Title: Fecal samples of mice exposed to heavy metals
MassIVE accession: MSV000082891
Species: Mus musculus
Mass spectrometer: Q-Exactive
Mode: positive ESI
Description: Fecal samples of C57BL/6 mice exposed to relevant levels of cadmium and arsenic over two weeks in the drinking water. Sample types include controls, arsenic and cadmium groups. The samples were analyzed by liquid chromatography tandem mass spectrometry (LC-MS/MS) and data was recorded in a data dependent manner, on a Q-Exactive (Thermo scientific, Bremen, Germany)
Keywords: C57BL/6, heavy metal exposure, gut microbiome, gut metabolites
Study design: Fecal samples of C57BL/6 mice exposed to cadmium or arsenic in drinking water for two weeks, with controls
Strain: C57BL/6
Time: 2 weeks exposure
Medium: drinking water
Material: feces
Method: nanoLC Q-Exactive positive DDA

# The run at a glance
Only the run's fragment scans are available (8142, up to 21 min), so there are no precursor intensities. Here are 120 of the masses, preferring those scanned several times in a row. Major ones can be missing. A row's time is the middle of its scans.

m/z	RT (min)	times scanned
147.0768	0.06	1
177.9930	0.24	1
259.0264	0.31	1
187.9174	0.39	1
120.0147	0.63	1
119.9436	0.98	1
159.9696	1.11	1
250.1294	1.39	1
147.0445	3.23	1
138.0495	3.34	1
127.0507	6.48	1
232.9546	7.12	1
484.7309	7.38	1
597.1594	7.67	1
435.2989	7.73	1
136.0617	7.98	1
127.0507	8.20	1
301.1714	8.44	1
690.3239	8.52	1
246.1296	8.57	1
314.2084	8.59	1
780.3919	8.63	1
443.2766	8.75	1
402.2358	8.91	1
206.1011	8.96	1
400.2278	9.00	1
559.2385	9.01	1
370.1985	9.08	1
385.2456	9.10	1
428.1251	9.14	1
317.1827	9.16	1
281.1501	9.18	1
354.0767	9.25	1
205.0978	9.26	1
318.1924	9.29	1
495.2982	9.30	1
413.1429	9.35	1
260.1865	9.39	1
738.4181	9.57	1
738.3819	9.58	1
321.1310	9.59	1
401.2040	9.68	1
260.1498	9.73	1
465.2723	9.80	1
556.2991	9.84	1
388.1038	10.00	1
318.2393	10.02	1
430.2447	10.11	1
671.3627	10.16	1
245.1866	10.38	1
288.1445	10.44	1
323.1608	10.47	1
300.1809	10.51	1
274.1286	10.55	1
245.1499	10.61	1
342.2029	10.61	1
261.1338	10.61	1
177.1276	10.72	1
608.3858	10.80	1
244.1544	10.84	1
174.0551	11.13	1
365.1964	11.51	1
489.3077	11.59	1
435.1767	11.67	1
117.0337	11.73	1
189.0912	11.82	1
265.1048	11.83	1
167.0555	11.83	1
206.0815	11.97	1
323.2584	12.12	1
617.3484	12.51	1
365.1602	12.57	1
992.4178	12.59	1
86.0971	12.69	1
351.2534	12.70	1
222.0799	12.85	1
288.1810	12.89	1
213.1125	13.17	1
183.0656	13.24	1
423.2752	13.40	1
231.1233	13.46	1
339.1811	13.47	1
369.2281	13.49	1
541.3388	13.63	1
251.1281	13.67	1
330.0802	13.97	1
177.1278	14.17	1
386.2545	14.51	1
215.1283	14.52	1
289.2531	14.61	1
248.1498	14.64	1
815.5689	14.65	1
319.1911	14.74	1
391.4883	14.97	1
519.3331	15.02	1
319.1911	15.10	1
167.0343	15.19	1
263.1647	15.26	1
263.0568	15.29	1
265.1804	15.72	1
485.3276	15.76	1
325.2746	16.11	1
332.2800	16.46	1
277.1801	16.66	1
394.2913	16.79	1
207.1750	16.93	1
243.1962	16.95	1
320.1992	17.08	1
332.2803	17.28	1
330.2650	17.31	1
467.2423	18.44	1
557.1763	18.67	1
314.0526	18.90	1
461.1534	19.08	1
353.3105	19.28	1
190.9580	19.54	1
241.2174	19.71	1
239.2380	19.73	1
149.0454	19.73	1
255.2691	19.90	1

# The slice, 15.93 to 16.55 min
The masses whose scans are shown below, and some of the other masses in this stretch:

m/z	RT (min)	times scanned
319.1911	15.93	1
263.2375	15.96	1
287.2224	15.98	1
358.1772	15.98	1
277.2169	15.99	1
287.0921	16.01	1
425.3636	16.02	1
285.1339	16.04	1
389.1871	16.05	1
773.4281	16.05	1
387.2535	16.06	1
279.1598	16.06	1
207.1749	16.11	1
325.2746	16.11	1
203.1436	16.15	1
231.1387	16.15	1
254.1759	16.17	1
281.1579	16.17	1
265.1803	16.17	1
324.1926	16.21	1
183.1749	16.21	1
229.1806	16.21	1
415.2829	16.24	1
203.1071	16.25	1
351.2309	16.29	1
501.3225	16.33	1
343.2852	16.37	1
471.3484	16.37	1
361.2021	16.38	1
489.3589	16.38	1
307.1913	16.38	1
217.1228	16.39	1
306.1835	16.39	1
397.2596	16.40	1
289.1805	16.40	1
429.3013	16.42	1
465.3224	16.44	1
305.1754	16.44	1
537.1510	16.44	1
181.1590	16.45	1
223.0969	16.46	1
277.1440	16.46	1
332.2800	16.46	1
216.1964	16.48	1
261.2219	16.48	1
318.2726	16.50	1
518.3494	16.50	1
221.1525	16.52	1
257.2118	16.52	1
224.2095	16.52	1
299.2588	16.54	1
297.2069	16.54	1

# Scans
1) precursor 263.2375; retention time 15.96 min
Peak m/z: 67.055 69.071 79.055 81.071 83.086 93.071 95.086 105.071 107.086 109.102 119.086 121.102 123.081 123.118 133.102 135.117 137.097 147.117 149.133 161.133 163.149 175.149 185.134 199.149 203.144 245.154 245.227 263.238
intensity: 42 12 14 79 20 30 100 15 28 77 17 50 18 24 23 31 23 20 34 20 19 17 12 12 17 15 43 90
Ion formula C18H31O+; adduct and structure open.
Peak assignments: 263.238: C18H31O+ precursor; 245.227: C18H29+ loss of H2O; 175.149: C13H19+ loss of C5H12O; 163.149: C12H19+; 161.133: C12H17+; 149.133: C11H17+; 147.117: C11H15+; 137.097: C9H13O+; 135.117: C10H15+; 133.102: C10H13+; 123.118: C9H15+; 123.081: C8H11O+; 121.102: C9H13+; 119.086: C9H11+; 109.102: C8H13+; 107.086: C8H11+; 105.071: C8H9+; 95.086: C7H11+; 93.071: C7H9+; 83.086: C6H11+; 81.071: C6H9+; 79.055: C6H7+; 69.071: C5H9+; 67.055: C5H7+

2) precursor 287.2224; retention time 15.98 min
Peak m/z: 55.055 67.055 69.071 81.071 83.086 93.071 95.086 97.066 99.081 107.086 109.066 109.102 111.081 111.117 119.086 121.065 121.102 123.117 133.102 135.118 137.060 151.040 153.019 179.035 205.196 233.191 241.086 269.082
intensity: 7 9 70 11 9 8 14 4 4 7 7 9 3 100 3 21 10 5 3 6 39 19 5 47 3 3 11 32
Ion C16H31O4+, likely [M+H]+ of C16H30O4; structure open.
Peak assignments: 137.060: C8H9O2+; 135.118: C10H15+; 123.117: C9H15+; 121.102: C9H13+; 121.065: C8H9O+; 111.117: C8H15+; 109.102: C8H13+; 109.066: C7H9O+; 107.086: C8H11+; 95.086: C7H11+; 93.071: C7H9+; 83.086: C6H11+; 81.071: C6H9+; 69.071: C5H9+; 67.055: C5H7+; 55.055: C4H7+
Possible structures for C16H30O4 [M+H]+ (probability): 2,2,4-Trimethyl-1,3-pentadienol diisobutyrate, CC(C)C(=O)OCC(C)(C)C(OC(=O)C(C)C)C(C)C, p=16%; not listed, p=84%

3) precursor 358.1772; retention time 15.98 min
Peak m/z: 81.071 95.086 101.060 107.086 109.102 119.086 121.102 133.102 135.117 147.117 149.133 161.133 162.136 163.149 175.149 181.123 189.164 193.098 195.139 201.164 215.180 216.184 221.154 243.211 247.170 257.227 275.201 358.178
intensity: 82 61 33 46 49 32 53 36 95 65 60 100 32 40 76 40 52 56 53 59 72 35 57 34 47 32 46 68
C19H24N3O4+ fits the precursor's mass; [M+H]+ of C19H23N3O4. Structure not assigned.
Peak assignments: 358.178: C19H24N3O4+ precursor; 247.170: C16H23O2+; 221.154: C14H21O2+; 215.180: C16H23+; 201.164: C15H21+; 195.139: C12H19O2+; 193.098: C10H13N2O2+; 189.164: C14H21+; 181.123: C11H17O2+; 175.149: C13H19+; 163.149: C12H19+; 161.133: C12H17+; 149.133: C11H17+; 147.117: C11H15+; 135.117: C10H15+; 133.102: C10H13+; 121.102: C9H13+; 119.086: C9H11+; 109.102: C8H13+; 107.086: C8H11+; 101.060: C5H9O2+; 95.086: C7H11+; 81.071: C6H9+

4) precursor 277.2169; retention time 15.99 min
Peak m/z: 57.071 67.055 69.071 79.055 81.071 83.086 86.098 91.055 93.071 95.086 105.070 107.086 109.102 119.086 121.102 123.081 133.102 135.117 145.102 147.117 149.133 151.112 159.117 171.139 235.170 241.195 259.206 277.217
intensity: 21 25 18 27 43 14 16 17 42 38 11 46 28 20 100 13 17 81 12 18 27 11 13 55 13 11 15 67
FA 18:3;O, C18H30O3, [M+H-H2O]+ (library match). Only the carbons, unsaturation and extra oxygens of the chain are known.
Peak assignments: 277.217: C18H29O2+ precursor; 259.206: C18H27O+ loss of H2O; 235.170: C15H23O2+ loss of C3H6; 159.117: C12H15+; 151.112: C10H15O+; 149.133: C11H17+; 147.117: C11H15+; 145.102: C11H13+; 135.117: C10H15+; 133.102: C10H13+; 123.081: C8H11O+; 121.102: C9H13+; 119.086: C9H11+; 109.102: C8H13+; 107.086: C8H11+; 105.070: C8H9+; 95.086: C7H11+; 93.071: C7H9+; 91.055: C7H7+; 83.086: C6H11+; 81.071: C6H9+; 79.055: C6H7+; 69.071: C5H9+; 67.055: C5H7+; 57.071: C4H9+

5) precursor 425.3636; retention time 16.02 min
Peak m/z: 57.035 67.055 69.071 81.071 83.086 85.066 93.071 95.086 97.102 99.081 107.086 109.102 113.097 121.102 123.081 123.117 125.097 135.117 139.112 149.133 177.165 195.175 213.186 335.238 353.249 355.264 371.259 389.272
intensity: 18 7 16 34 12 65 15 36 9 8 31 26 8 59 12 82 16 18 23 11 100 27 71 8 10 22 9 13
Ion formula C26H49O4+; adduct and structure open.
Peak assignments: 213.186: C13H25O2+; 195.175: C13H23O+; 177.165: C13H21+; 149.133: C11H17+; 139.112: C9H15O+; 135.117: C10H15+; 125.097: C8H13O+; 123.117: C9H15+; 123.081: C8H11O+; 121.102: C9H13+; 113.097: C7H13O+; 109.102: C8H13+; 107.086: C8H11+; 99.081: C6H11O+; 97.102: C7H13+; 95.086: C7H11+; 93.071: C7H9+; 85.066: C5H9O+; 83.086: C6H11+; 81.071: C6H9+; 69.071: C5H9+; 67.055: C5H7+; 57.035: C3H5O+

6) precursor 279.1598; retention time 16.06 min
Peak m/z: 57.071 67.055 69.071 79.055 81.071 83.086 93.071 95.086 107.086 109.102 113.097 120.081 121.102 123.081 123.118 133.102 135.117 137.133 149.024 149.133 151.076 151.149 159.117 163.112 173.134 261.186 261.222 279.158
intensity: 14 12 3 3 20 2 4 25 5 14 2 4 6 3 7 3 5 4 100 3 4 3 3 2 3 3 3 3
Formula C16H22O4, ion [M+H]+. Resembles Dibutyl phthalate (C(CC)COC(=O)c1ccccc1C(=O)OCCCC) but not peak for peak; possibly an isomer. Compound class: Benzenoids > Benzene and substituted derivatives.
Peak assignments: 279.158: C16H23O4+ precursor; 149.024: C8H5O3+; 137.133: C10H17+; 135.117: C10H15+; 133.102: C10H13+; 123.118: C9H15+; 123.081: C8H11O+; 121.102: C9H13+; 109.102: C8H13+; 95.086: C7H11+; 93.071: C7H9+; 81.071: C6H9+; 69.071: C5H9+; 67.055: C5H7+

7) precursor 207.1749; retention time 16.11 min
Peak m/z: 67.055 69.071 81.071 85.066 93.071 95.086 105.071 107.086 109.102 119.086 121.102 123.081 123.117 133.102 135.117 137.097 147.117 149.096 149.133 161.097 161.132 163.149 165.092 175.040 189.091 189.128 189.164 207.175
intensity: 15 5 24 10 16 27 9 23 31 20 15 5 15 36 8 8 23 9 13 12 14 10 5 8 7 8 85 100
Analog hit: b-Caryophyllene oxide | C=C1CCC2OC2(C)CCC2C1CC2(C)C | [M+H]+ | delta -14.0157 | -CH2. Ion C14H23O+, neutral C14H22O. Most simply one CH2 fewer (demethylated form or lower homolog), position undetermined. The scaffold is a hypothesis.
Peak assignments: 207.175: C14H23O+ precursor; 189.164: C14H21+ loss of H2O; 163.149: C12H19+ loss of C2H4O; 149.133: C11H17+ loss of C3H6O; 147.117: C11H15+ loss of C3H8O; 137.097: C9H13O+ loss of C5H10; 135.117: C10H15+ loss of C4H8O; 133.102: C10H13+ loss of C4H10O; 123.117: C9H15+ loss of C5H8O; 123.081: C8H11O+ loss of C6H12; 121.102: C9H13+ loss of C5H10O; 119.086: C9H11+ loss of C5H12O; 109.102: C8H13+ loss of C6H10O; 107.086: C8H11+; 105.071: C8H9+; 95.086: C7H11+; 93.071: C7H9+; 85.066: C5H9O+; 81.071: C6H9+; 69.071: C5H9+; 67.055: C5H7+

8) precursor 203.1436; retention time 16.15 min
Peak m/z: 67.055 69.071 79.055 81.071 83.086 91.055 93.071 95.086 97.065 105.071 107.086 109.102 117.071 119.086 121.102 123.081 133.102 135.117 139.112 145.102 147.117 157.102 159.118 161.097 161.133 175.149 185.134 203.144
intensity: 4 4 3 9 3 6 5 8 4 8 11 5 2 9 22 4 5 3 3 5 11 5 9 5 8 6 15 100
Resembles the [M+H-H2O]+ spectrum of Sclareolide (CC1(C)CCCC2(C)C1CCC1(C)OC(=O)CC12, m/z 233.1900); the precursor differs by -C2H6. That gives C14H19O+. The link is tentative.
Peak assignments: 203.144: C14H19O+ precursor; 185.134: C14H17+ loss of H2O; 175.149: C13H19+ loss of CO; 161.133: C12H17+ loss of C2H2O; 161.097: C11H13O+ loss of C3H6; 159.118: C12H15+ loss of C2H4O; 157.102: C12H13+ loss of C2H6O; 147.117: C11H15+ loss of C3H4O; 145.102: C11H13+ loss of C3H6O; 135.117: C10H15+ loss of C4H4O; 133.102: C10H13+ loss of C4H6O; 123.081: C8H11O+ loss of C6H8; 121.102: C9H13+ loss of C5H6O; 119.086: C9H11+ loss of C5H8O; 117.071: C9H9+ loss of C5H10O; 109.102: C8H13+ loss of C6H6O; 107.086: C8H11+ loss of C6H8O; 105.071: C8H9+ loss of C6H10O; 97.065: C6H9O+; 95.086: C7H11+; 93.071: C7H9+; 91.055: C7H7+; 83.086: C6H11+; 81.071: C6H9+; 79.055: C6H7+; 69.071: C5H9+; 67.055: C5H7+

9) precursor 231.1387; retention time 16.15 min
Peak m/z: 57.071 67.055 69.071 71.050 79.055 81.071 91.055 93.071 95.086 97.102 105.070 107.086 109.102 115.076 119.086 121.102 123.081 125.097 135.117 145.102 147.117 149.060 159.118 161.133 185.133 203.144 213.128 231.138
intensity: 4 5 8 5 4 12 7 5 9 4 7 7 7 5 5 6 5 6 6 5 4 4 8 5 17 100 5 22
Ion formula C15H19O2+; adduct and structure open.
Peak assignments: 231.138: C15H19O2+ precursor; 213.128: C15H17O+ loss of H2O; 203.144: C14H19O+ loss of CO; 185.133: C14H17+ loss of CH2O2; 161.133: C12H17+ loss of C3H2O2; 159.118: C12H15+ loss of C3H4O2; 149.060: C9H9O2+ loss of C6H10; 147.117: C11H15+ loss of C4H4O2; 145.102: C11H13+ loss of C4H6O2; 135.117: C10H15+ loss of C5H4O2; 125.097: C8H13O+; 123.081: C8H11O+; 121.102: C9H13+; 119.086: C9H11+; 115.076: C6H11O2+; 109.102: C8H13+; 107.086: C8H11+; 105.070: C8H9+; 97.102: C7H13+; 95.086: C7H11+; 93.071: C7H9+; 91.055: C7H7+; 81.071: C6H9+; 71.050: C4H7O+; 69.071: C5H9+; 67.055: C5H7+

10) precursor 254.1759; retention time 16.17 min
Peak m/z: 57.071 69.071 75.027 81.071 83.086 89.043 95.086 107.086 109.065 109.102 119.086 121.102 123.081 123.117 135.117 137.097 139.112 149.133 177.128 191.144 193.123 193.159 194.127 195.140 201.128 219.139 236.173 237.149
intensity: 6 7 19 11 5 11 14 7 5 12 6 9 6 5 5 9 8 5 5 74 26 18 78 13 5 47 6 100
Ion C14H24NO3+, likely [M+NH4]+ of C14H20O3; structure open.
Peak assignments: 237.149: C14H21O3+ loss of NH3; 219.139: C14H19O2+ loss of H2O + NH3; 201.128: C14H17O+ loss of 2 H2O + NH3; 195.140: C12H19O2+ loss of C2H5NO; 193.159: C13H21O+ loss of CH3NO2; 193.123: C12H17O2+ loss of C2H7NO; 191.144: C13H19O+ loss of CH5NO2; 177.128: C12H17O+ loss of C2H7NO2; 149.133: C11H17+; 139.112: C9H15O+; 137.097: C9H13O+; 135.117: C10H15+; 123.117: C9H15+; 123.081: C8H11O+; 121.102: C9H13+; 119.086: C9H11+; 109.102: C8H13+; 109.065: C7H9O+; 107.086: C8H11+; 95.086: C7H11+; 83.086: C6H11+; 81.071: C6H9+; 69.071: C5H9+; 57.071: C4H9+

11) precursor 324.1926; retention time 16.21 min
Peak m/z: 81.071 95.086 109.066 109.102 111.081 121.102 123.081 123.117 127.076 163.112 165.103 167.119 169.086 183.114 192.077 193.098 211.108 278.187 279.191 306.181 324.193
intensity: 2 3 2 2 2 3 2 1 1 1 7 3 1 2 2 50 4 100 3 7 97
Ion C16H26N3O4+, likely [M+H]+ of C16H25N3O4; structure open.
Peak assignments: 324.193: C16H26N3O4+ precursor; 306.181: C16H24N3O3+ loss of H2O; 278.187: C15H24N3O2+ loss of CH2O2; 211.108: C10H15N2O3+; 193.098: C10H13N2O2+; 165.103: C9H13N2O+

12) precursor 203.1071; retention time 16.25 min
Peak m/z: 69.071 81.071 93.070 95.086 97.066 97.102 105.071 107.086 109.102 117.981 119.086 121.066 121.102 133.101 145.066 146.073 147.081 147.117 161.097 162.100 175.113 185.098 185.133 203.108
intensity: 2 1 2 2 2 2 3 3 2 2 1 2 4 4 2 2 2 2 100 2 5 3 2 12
Ion formula C13H15O2+; adduct and structure open.
Peak assignments: 203.108: C13H15O2+ precursor; 175.113: C12H15O+ loss of CO; 161.097: C11H13O+ loss of C2H2O; 121.102: C9H13+ loss of C4H2O2

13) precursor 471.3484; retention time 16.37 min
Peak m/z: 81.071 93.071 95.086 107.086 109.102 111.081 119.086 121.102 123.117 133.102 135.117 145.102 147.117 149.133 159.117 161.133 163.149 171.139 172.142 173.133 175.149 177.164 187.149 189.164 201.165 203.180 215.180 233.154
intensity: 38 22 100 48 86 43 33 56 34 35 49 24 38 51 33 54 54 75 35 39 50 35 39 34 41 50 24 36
Ion formula C30H47O4+; adduct and structure open.
Peak assignments: 233.154: C15H21O2+; 215.180: C16H23+; 203.180: C15H23+; 201.165: C15H21+; 189.164: C14H21+; 187.149: C14H19+; 177.164: C13H21+; 175.149: C13H19+; 173.133: C13H17+; 171.139: C10H19O2+; 163.149: C12H19+; 161.133: C12H17+; 159.117: C12H15+; 149.133: C11H17+; 147.117: C11H15+; 145.102: C11H13+; 135.117: C10H15+; 133.102: C10H13+; 123.117: C9H15+; 121.102: C9H13+; 119.086: C9H11+; 111.081: C7H11O+; 109.102: C8H13+; 107.086: C8H11+; 95.086: C7H11+; 93.071: C7H9+; 81.071: C6H9+

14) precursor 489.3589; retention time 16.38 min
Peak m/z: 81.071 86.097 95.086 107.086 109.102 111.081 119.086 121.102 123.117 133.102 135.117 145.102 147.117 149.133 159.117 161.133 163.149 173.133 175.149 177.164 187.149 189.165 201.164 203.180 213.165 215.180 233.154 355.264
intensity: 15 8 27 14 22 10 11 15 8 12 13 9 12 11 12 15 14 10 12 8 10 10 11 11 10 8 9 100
Ion formula C30H49O5+; adduct and structure open.
Peak assignments: 355.264: C24H35O2+; 233.154: C15H21O2+; 215.180: C16H23+; 213.165: C16H21+; 203.180: C15H23+; 201.164: C15H21+; 189.165: C14H21+; 187.149: C14H19+; 177.164: C13H21+; 175.149: C13H19+; 173.133: C13H17+; 163.149: C12H19+; 161.133: C12H17+; 159.117: C12H15+; 149.133: C11H17+; 147.117: C11H15+; 145.102: C11H13+; 135.117: C10H15+; 133.102: C10H13+; 123.117: C9H15+; 121.102: C9H13+; 119.086: C9H11+; 111.081: C7H11O+; 109.102: C8H13+; 107.086: C8H11+; 95.086: C7H11+; 81.071: C6H9+

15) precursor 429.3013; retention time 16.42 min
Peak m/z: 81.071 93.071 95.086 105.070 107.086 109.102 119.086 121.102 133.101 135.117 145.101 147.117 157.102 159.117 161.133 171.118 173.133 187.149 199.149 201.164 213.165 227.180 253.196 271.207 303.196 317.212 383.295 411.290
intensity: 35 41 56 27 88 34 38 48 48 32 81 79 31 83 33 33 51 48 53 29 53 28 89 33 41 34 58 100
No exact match. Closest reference: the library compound, CC(CCCC(CO)C(=O)O)C1CCC2C3C(O)CC4CC(O)CCC4(C)C3CC(O)C12C ([M+H-2H2O]+ 431.3156), shifted by -2.0157 (-H2). Ion formula C27H41O4+. The formula is firmer than the structure.
Peak assignments: 411.290: C27H39O3+ loss of H2O; 317.212: C20H29O3+; 303.196: C19H27O3+; 253.196: C19H25+; 227.180: C17H23+; 213.165: C16H21+; 201.164: C15H21+; 199.149: C15H19+; 187.149: C14H19+; 173.133: C13H17+; 171.118: C13H15+; 161.133: C12H17+; 159.117: C12H15+; 157.102: C12H13+; 147.117: C11H15+; 145.101: C11H13+; 135.117: C10H15+; 133.101: C10H13+; 121.102: C9H13+; 119.086: C9H11+; 109.102: C8H13+; 107.086: C8H11+; 105.070: C8H9+; 95.086: C7H11+; 93.071: C7H9+

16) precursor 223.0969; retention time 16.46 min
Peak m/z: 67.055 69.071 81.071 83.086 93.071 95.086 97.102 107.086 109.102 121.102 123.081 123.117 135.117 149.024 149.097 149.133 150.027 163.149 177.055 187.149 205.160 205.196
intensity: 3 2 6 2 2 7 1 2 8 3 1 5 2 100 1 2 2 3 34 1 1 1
Diethyl phthalate, CCOC(=O)c1ccccc1C(=O)OCC or a close isomer (C12H14O4, [M+H]+). Likely class: Benzene and substituted derivatives.
Peak assignments: 177.055: C10H9O3+ loss of C2H6O; 149.024: C8H5O3+ loss of C4H10O; 123.117: C9H15+ loss of C3O4; 109.102: C8H13+; 95.086: C7H11+; 81.071: C6H9+
Possible structures for C12H14O4 [M+H]+ (probability): Diethyl phthalate, CCOC(=O)c1ccccc1C(=O)OCC, p=41%; not listed, p=59%

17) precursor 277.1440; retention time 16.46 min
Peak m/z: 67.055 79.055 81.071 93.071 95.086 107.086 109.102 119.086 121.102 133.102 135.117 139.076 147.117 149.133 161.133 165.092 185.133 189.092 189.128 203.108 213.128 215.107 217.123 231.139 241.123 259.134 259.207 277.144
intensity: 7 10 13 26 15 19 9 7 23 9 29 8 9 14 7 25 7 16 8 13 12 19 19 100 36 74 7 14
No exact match. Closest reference: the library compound, CC(C(=O)O)=C1CCC2(C)CCC(=O)C(C)C2C1=O ([M+H]+ 265.1434), shifted by +12.0000 (+C). Likely C16H20O4, observed as [M+H]+. Treat the relationship as a lead only.
Peak assignments: 277.144: C16H21O4+ precursor; 259.134: C16H19O3+ loss of H2O; 241.123: C16H17O2+ loss of 2 H2O; 231.139: C15H19O2+ loss of CH2O2; 217.123: C14H17O2+ loss of C2H4O2; 213.128: C15H17O+ loss of CH2O2 + H2O; 203.108: C13H15O2+ loss of C3H6O2; 189.128: C13H17O+ loss of C3H4O3; 189.092: C12H13O2+ loss of C4H8O2; 185.133: C14H17+ loss of C2H4O4; 161.133: C12H17+; 149.133: C11H17+; 147.117: C11H15+; 135.117: C10H15+; 133.102: C10H13+; 121.102: C9H13+; 119.086: C9H11+; 107.086: C8H11+; 95.086: C7H11+; 93.071: C7H9+; 81.071: C6H9+

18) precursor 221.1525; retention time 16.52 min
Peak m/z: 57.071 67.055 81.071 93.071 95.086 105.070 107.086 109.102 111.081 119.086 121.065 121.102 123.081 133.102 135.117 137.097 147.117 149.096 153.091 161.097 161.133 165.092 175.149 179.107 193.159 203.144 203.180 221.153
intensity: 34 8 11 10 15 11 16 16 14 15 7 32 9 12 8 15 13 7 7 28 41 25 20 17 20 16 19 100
Ion formula C12H22NaO2+; adduct and structure open.
Peak assignments: 221.153: C12H22NaO2+ precursor; 161.133: C12H17+; 147.117: C11H15+; 137.097: C9H13O+; 135.117: C10H15+; 133.102: C10H13+; 123.081: C8H11O+; 121.102: C9H13+; 119.086: C9H11+; 111.081: C7H11O+; 109.102: C8H13+; 107.086: C8H11+; 105.070: C8H9+; 95.086: C7H11+; 93.071: C7H9+; 81.071: C6H9+; 67.055: C5H7+; 57.071: C4H9+

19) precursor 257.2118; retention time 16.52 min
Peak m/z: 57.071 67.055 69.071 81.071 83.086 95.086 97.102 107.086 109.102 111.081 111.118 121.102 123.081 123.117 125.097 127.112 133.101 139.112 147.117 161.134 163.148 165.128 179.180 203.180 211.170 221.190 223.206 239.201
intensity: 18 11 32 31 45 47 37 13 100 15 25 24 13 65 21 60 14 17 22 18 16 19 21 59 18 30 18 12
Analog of 16-hydroxypalmitic acid (O=C(O)CCCCCCCCCCCCCCCO); mass difference -16.0313, -CH4. That gives C15H28O3 ([M+H]+). The scaffold is a hypothesis.
Peak assignments: 239.201: C15H27O2+ loss of H2O; 221.190: C15H25O+ loss of 2 H2O; 203.180: C15H23+ loss of 3 H2O; 179.180: C13H23+ loss of C2H6O3; 163.148: C12H19+; 161.134: C12H17+; 139.112: C9H15O+; 133.101: C10H13+; 125.097: C8H13O+; 123.117: C9H15+; 123.081: C8H11O+; 121.102: C9H13+; 111.118: C8H15+; 111.081: C7H11O+; 109.102: C8H13+; 107.086: C8H11+; 97.102: C7H13+; 95.086: C7H11+; 83.086: C6H11+; 81.071: C6H9+; 69.071: C5H9+; 67.055: C5H7+; 57.071: C4H9+

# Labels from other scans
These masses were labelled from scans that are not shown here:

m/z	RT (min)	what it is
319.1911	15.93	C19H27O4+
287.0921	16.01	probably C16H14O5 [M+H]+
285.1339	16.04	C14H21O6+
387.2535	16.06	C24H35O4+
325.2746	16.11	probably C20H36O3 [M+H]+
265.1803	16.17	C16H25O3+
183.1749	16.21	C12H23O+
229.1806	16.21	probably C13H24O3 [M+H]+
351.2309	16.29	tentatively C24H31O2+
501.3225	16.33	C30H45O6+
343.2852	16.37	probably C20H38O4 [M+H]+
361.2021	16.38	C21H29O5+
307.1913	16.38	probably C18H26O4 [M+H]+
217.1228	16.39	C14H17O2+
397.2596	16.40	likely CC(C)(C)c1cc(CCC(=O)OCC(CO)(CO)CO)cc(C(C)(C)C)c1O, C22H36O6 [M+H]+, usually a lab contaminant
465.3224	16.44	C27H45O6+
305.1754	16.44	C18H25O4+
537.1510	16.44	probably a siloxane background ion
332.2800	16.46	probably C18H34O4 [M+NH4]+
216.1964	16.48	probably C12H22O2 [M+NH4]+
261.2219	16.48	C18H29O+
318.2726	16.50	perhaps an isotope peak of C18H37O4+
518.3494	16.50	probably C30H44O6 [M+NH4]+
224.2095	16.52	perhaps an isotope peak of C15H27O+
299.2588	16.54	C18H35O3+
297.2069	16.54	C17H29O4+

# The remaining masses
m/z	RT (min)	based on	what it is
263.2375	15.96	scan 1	C18H31O+
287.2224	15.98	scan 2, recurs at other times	probably C16H30O4 [M+H]+ (perhaps background, or a peak's tail)
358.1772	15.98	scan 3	probably C19H23N3O4 [M+H]+
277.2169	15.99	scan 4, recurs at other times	putatively FA 18:3;O, C18H30O3 [M+H-H2O]+ (perhaps background, or a peak's tail)
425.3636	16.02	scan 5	C26H49O4+
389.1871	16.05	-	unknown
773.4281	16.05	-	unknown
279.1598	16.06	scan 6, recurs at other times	tentatively Dibutyl phthalate or an isomer, C16H22O4 [M+H]+, usually a lab contaminant (perhaps background, or a peak's tail)
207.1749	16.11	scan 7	probably C14H22O [M+H]+
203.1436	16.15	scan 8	C14H19O+
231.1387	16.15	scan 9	C15H19O2+
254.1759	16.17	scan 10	probably C14H20O3 [M+NH4]+
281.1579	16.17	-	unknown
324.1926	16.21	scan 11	probably C16H25N3O4 [M+H]+
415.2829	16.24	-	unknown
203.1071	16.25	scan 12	C13H15O2+
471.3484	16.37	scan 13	C30H47O4+
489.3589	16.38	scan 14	C30H49O5+
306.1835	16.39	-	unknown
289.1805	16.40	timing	probably [M+H-H2O]+ of the molecule that gives 307.1913 (C18H26O4)
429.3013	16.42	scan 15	C27H41O4+
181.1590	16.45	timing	probably [M+H-H2O]+ of the molecule that gives 216.1964 (C12H22O2)
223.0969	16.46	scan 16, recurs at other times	Diethyl phthalate or an isomer, C12H14O4 [M+H]+, usually a lab contaminant (perhaps background, or a peak's tail)
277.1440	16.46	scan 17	probably C16H20O4 [M+H]+
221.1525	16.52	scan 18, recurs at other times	C12H22NaO2+ (perhaps background, or a peak's tail)
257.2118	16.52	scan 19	probably C15H28O3 [M+H]+

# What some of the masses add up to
- At 16.38 min, 2 masses probably come from one molecule, C18H26O4: 307.1913 [M+H]+ and 289.1805 [M+H-H2O]+.
- At 16.48 min, 2 masses probably come from one molecule, C12H22O2: 216.1964 [M+NH4]+ and 181.1590 [M+H-H2O]+.